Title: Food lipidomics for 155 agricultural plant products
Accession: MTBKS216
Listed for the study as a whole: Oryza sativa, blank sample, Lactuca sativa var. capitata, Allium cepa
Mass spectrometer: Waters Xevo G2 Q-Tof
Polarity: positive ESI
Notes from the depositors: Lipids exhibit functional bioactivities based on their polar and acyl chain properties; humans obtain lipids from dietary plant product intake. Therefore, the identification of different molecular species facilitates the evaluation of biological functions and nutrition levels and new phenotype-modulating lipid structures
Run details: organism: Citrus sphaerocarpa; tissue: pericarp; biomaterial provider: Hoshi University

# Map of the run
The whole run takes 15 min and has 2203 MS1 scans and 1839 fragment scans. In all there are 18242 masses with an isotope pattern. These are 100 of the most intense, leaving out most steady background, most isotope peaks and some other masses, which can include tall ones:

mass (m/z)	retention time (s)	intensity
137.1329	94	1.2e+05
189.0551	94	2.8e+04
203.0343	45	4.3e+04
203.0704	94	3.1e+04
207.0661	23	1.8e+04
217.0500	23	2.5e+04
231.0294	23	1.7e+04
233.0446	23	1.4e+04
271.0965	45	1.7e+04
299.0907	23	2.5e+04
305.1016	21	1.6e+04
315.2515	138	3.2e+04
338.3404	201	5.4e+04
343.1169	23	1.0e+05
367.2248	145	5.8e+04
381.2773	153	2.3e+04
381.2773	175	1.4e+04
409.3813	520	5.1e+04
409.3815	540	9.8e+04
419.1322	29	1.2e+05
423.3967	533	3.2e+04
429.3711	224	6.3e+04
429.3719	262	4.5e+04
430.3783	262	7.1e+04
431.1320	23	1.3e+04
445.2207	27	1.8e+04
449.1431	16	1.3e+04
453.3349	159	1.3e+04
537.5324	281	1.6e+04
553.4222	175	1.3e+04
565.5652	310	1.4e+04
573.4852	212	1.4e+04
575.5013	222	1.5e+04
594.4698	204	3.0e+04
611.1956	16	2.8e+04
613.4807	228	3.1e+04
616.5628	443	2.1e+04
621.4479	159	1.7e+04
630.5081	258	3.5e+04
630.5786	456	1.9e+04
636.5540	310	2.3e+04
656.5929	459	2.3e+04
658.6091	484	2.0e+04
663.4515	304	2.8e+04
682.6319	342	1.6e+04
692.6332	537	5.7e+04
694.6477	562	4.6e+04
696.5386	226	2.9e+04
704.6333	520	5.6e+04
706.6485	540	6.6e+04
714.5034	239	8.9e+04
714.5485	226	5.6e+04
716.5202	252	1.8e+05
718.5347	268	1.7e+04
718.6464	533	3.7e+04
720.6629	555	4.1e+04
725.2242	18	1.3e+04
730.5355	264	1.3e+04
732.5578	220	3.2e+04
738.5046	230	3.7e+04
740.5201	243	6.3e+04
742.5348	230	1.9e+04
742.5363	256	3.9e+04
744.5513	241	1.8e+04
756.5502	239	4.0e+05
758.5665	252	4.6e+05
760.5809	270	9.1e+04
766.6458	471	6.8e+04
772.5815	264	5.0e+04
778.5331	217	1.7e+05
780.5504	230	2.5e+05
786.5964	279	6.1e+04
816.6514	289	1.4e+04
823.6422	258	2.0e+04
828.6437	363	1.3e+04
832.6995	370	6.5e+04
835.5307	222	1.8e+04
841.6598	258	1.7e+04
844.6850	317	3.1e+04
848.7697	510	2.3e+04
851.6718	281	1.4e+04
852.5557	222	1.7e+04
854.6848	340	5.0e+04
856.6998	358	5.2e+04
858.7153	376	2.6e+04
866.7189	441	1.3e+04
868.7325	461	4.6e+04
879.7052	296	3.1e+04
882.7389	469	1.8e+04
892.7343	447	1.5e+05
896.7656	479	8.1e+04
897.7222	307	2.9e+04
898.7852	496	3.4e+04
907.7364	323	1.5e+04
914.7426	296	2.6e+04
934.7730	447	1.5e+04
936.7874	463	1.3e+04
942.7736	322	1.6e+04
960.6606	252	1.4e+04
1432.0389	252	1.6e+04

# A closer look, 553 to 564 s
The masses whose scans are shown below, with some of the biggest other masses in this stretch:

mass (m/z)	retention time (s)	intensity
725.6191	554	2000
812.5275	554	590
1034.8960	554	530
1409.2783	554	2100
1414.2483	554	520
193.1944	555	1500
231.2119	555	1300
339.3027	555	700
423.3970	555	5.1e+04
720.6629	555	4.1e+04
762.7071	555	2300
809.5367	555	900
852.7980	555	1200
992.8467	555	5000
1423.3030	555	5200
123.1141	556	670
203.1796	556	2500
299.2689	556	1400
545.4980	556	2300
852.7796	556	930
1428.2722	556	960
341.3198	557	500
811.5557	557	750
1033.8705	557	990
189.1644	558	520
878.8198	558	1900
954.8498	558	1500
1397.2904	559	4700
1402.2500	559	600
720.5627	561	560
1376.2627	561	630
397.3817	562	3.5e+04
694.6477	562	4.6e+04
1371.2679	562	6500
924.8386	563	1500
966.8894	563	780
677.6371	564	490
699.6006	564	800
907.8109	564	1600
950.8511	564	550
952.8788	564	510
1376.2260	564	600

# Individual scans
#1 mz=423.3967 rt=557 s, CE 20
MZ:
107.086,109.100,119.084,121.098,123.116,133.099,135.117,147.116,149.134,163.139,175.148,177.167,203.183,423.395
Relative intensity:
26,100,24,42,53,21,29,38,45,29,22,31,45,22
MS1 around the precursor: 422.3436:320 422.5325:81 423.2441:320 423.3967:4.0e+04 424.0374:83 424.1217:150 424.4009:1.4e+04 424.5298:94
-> Ion formula C31H51+; adduct and structure open. May be an in-source fragment. Some main peaks are unassigned, so the spectrum may be mixed.

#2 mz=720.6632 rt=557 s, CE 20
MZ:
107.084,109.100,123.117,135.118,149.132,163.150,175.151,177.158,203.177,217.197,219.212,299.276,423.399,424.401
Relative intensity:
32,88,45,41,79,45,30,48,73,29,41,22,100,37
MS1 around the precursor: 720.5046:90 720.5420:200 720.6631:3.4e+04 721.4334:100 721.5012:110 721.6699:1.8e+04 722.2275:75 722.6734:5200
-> Tentative composition C49H86NO2+. A better scan would help confirm this. Some main peaks are unassigned, so the spectrum may be mixed.

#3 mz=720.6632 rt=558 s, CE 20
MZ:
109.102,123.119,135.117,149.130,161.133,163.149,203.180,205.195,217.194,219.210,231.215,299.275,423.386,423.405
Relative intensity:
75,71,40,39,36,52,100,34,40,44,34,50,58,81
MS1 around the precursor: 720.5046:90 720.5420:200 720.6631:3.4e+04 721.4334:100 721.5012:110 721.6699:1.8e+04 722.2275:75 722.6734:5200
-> Ion formula C49H86NO2+; adduct and structure open.

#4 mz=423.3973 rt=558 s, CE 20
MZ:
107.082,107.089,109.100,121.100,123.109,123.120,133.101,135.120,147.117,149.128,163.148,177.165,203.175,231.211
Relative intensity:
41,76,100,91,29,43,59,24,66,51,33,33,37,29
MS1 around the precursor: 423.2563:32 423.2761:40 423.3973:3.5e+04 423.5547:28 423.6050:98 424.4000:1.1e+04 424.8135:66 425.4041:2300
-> Comes out with scan 2, which has this ion among its fragments, so it may be a piece formed before the scan. Going by this scan only: Tentative composition C31H51+. May be an in-source fragment.

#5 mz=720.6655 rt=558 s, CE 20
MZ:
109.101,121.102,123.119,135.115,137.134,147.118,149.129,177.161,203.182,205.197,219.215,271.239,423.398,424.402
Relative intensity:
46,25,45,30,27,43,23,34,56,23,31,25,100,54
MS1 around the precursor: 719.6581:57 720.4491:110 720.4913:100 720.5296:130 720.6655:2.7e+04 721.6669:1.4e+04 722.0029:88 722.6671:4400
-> Tentative composition C49H86NO2+. A better scan would help confirm this. Some main peaks are unassigned, so the spectrum may be mixed.

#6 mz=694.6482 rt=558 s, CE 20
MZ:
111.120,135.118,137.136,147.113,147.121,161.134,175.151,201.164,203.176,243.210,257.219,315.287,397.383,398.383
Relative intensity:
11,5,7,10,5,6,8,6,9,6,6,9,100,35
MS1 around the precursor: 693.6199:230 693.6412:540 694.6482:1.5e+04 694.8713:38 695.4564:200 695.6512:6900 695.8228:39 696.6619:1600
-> Likely formula C47H80O2 ([M+NH4]+, ion C47H84NO2+). Class: Steroids and steroid derivatives.
Peak assignments: 135.118 C10H15+ | 201.164 C15H21+ | 243.210 C18H27+ | 397.383 C29H49+
Chance of each structure for C47H80O2 [M+NH4]+: SE 29:1/18:2, CCCCCC=CCC=CCCCCCCCC(=O)OC1CCC2(C)C(=CCC3C2CCC2(C)C(C(C)CCC(CC)C(C)C)CCC32)C1, p=0.15 | CCCCCCC=CC=CCCCCCCCC(=O)OC1CCC2(C)C(=CCC3C2CCC2(C)C(C(C)CCC(CC)C(C)C)CCC32)C1, p=0.11 | CC=C(CCC(C)C1CCC2C3CC=C4CC(OC(=O)CCCCCCCC=CCCCCCCCC)CCC4(C)C3CCC12C)C(C)C, p=0.06 | CCCCCC=CCC=CCC=CCCCCC(=O)OC1CCC2(C)C(CCC3C2CCC2(C)C(C(C)CCC(CC)C(C)C)CCC32)C1, p=0.05 | CCCCCCCCCC=CCCCCCCCC(=O)OC1CCC2(C)C(=CCC3C2CCC2(C)C(C(C)C=CC(C)C(C)C)CCC32)C1, p=0.05 | none of these, p=0.58

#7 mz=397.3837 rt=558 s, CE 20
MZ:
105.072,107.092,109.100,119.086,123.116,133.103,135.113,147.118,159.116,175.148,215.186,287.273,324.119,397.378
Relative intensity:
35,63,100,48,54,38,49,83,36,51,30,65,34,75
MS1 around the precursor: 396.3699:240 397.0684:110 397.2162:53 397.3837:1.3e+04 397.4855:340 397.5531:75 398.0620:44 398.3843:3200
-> Appears at about the same time as scan 6, which has this ion among its fragments, so it may be a piece formed before the scan. From this scan alone: Small ions: 147.118 C11H15+, 123.116 C9H15+, 119.086 C9H11+.

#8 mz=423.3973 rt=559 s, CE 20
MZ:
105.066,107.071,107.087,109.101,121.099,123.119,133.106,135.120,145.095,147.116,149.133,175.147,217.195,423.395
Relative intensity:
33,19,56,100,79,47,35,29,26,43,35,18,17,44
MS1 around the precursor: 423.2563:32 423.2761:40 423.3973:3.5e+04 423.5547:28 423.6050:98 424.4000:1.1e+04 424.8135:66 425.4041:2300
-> Appears at about the same time as scan 2, which has this ion among its fragments, so it may be a piece formed before the scan. Without that clue: Tentative composition C31H51+. May be an in-source fragment. Some main peaks are unassigned, so the spectrum may be mixed.

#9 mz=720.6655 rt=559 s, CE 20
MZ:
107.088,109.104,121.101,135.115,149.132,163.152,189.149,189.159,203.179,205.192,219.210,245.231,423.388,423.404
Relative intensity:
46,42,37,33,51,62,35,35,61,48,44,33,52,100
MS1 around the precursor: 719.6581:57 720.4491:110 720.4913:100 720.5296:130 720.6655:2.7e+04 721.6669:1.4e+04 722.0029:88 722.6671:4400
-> Tentative composition C49H86NO2+. A better scan would help confirm this. Some main peaks are unassigned, so the spectrum may be mixed.

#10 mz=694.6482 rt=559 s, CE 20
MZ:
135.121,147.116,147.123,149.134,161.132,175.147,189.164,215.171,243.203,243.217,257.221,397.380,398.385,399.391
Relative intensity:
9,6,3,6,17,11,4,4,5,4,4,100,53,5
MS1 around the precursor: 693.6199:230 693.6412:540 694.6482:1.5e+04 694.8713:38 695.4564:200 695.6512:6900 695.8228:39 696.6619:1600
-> Ion formula C47H84NO2+; adduct and structure open. A better scan would help confirm this.

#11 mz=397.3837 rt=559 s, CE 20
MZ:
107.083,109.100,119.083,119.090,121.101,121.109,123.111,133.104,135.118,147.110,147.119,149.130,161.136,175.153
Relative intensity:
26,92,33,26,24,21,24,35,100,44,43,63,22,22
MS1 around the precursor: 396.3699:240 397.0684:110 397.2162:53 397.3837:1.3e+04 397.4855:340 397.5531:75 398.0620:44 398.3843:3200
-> Appears at about the same time as scan 6, whose fragments include this mass, so it may be a piece broken off in the ion source. From this scan alone: Ion formula C29H49+; adduct and structure open. May be an in-source fragment. Some main peaks are unassigned, so the spectrum may be mixed.

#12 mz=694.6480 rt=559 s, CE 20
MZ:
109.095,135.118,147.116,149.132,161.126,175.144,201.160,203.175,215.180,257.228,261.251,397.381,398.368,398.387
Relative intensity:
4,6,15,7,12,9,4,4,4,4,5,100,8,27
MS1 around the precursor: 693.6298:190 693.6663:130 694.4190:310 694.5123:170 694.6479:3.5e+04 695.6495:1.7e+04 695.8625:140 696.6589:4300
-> Tentatively SE 29:1/18:2, CCCCCC=CCC=CCCCCCCCC(=O)OC1CCC2(C)C(=CCC3C2CCC2(C)C(C(C)CCC(CC)C(C)C)CCC32)C1 or a related isomer (C47H80O2, [M+NH4]+). Class: Steroids and steroid derivatives. A better scan would help confirm this.
Peak assignments: 147.116 C11H15+ | 149.132 C11H17+ | 215.180 C16H23+ | 257.228 C19H29+ | 397.381 C29H49+

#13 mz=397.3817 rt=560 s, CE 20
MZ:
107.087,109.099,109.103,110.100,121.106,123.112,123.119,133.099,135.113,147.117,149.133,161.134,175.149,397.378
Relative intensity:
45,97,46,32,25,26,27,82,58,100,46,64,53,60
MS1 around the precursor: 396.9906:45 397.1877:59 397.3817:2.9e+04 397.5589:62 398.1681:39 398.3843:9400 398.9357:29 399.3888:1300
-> Elutes with scan 12, whose fragments include this mass, so it may be a piece formed before the scan. From this scan alone: Small ions: 149.133 C11H17+, 147.117 C11H15+.

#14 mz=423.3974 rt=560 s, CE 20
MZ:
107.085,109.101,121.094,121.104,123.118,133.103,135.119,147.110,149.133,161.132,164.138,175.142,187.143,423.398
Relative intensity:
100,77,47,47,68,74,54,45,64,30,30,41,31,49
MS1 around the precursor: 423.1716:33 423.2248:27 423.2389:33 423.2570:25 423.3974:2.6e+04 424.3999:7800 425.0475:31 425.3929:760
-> Elutes with scan 2, which has this ion among its fragments, so it may be a piece broken off in the ion source. From this scan alone: Tentative composition C31H51+. May be an in-source fragment. Some main peaks are unassigned, so the spectrum may be mixed.

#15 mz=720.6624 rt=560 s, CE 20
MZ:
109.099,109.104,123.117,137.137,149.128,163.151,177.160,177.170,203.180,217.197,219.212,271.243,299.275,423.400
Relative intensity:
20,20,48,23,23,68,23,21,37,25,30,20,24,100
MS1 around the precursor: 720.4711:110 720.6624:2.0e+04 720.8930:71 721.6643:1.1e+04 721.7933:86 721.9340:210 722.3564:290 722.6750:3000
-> Tentative composition C49H86NO2+. A better scan would help confirm this.

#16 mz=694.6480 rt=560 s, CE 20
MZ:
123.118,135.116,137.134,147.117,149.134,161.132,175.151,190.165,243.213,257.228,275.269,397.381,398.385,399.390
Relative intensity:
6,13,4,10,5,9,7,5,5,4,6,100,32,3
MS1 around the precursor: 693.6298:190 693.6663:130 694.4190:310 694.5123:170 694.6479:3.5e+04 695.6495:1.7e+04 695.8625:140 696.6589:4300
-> Tentatively SE 29:1/18:2, CCCCCC=CCC=CCCCCCCCC(=O)OC1CCC2(C)C(=CCC3C2CCC2(C)C(C(C)CCC(CC)C(C)C)CCC32)C1 or a related isomer (C47H80O2, [M+NH4]+). Class: Steroids and steroid derivatives. A better scan would help confirm this.
Peak assignments: 123.118 C9H15+ | 135.116 C10H15+ | 147.117 C11H15+ | 161.132 C12H17+ | 397.381 C29H49+

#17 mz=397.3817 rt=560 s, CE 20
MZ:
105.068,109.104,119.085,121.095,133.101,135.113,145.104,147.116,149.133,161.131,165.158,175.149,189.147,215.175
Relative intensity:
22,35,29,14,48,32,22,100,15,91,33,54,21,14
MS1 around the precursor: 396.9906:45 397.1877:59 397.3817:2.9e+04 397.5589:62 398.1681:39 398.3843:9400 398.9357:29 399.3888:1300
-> Comes out with scan 12, which has this ion among its fragments, so it may be a piece formed before the scan. From this scan alone: Ion formula C29H49+; adduct and structure open. May be an in-source fragment.

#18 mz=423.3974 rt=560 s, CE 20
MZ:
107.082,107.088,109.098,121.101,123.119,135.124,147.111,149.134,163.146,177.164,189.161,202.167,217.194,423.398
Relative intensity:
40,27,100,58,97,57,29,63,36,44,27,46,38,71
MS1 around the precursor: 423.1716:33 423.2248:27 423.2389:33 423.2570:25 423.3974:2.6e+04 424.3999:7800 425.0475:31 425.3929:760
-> Appears at about the same time as scan 2, whose fragments include this mass, so it may be a piece broken off in the ion source. Going by this scan only: Tentative composition C31H51+. May be an in-source fragment. Some main peaks are unassigned, so the spectrum may be mixed.

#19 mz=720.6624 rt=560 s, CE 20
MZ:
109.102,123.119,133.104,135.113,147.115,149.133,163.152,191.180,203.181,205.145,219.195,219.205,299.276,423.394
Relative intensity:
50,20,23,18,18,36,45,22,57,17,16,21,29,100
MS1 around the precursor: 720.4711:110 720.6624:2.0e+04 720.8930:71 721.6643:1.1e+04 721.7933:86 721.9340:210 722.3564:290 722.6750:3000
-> Tentative composition C49H86NO2+. A better scan would help confirm this. Some main peaks are unassigned, so the spectrum may be mixed.

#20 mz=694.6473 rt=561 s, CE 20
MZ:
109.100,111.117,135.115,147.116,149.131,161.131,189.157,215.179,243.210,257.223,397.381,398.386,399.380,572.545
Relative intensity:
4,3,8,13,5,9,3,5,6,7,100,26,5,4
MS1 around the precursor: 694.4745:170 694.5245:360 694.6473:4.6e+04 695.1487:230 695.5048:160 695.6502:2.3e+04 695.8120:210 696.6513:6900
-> Tentatively SE 29:1/18:2, CCCCCC=CCC=CCCCCCCCC(=O)OC1CCC2(C)C(=CCC3C2CCC2(C)C(C(C)CCC(CC)C(C)C)CCC32)C1 or a related isomer (C47H80O2, [M+NH4]+). Class: Steroids and steroid derivatives. A better scan would help confirm this.
Peak assignments: 147.116 C11H15+ | 215.179 C16H23+ | 243.210 C18H27+ | 397.381 C29H49+

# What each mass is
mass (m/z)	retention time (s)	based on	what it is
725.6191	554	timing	probably [M+Na]+ of the molecule that gives 720.6629 (tentatively C49H82O2)
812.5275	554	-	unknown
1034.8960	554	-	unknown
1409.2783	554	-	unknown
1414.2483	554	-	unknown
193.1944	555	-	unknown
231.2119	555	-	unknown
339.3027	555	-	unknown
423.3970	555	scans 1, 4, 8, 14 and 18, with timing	C31H51+, probably an in-source fragment of the molecule that gives 720.6629 (tentatively C49H82O2)
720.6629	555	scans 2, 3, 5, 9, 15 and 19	tentatively C49H86NO2+ (the spectrum may be mixed), which with 725.6191, 1423.3030 and 423.3970 fits [M+NH4]+ of C49H82O2
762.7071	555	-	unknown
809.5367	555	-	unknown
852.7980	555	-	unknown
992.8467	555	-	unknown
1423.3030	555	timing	probably [2M+NH4]+ of the molecule that gives 720.6629 (tentatively C49H82O2)
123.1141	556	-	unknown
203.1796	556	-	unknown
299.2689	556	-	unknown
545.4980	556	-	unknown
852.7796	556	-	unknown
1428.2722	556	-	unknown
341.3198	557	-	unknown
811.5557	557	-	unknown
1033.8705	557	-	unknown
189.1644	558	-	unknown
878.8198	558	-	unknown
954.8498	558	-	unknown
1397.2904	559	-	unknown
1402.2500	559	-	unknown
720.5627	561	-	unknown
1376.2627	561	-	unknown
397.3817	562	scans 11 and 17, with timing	C29H49+, probably an in-source fragment of the molecule that gives 694.6477 (tentatively SE 29:1/18:2 or an isomer)
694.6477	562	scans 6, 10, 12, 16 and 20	tentatively SE 29:1/18:2 or an isomer, C47H80O2 [M+NH4]+
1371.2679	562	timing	probably [2M+NH4]+ of the molecule that gives 694.6477 (tentatively SE 29:1/18:2 or an isomer)
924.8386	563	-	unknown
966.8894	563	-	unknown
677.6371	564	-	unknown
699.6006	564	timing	probably [M+Na]+ of the molecule that gives 694.6477 (tentatively SE 29:1/18:2 or an isomer)
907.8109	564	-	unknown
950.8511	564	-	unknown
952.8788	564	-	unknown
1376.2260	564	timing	probably [2M+Na]+ of the molecule that gives 694.6477 (tentatively SE 29:1/18:2 or an isomer)

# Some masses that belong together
- At 555 s, 4 masses probably come from one molecule, C49H82O2: 720.6629 [M+NH4]+, 725.6191 [M+Na]+, 1423.3030 [2M+NH4]+ and 423.3970 fragment.
- At 562 s, 5 masses probably come from one molecule, tentatively SE 29:1/18:2 or an isomer (C47H80O2): 694.6477 [M+NH4]+, 699.6006 [M+Na]+, 1376.2260 [2M+Na]+, 1371.2679 [2M+NH4]+ and 397.3817 fragment.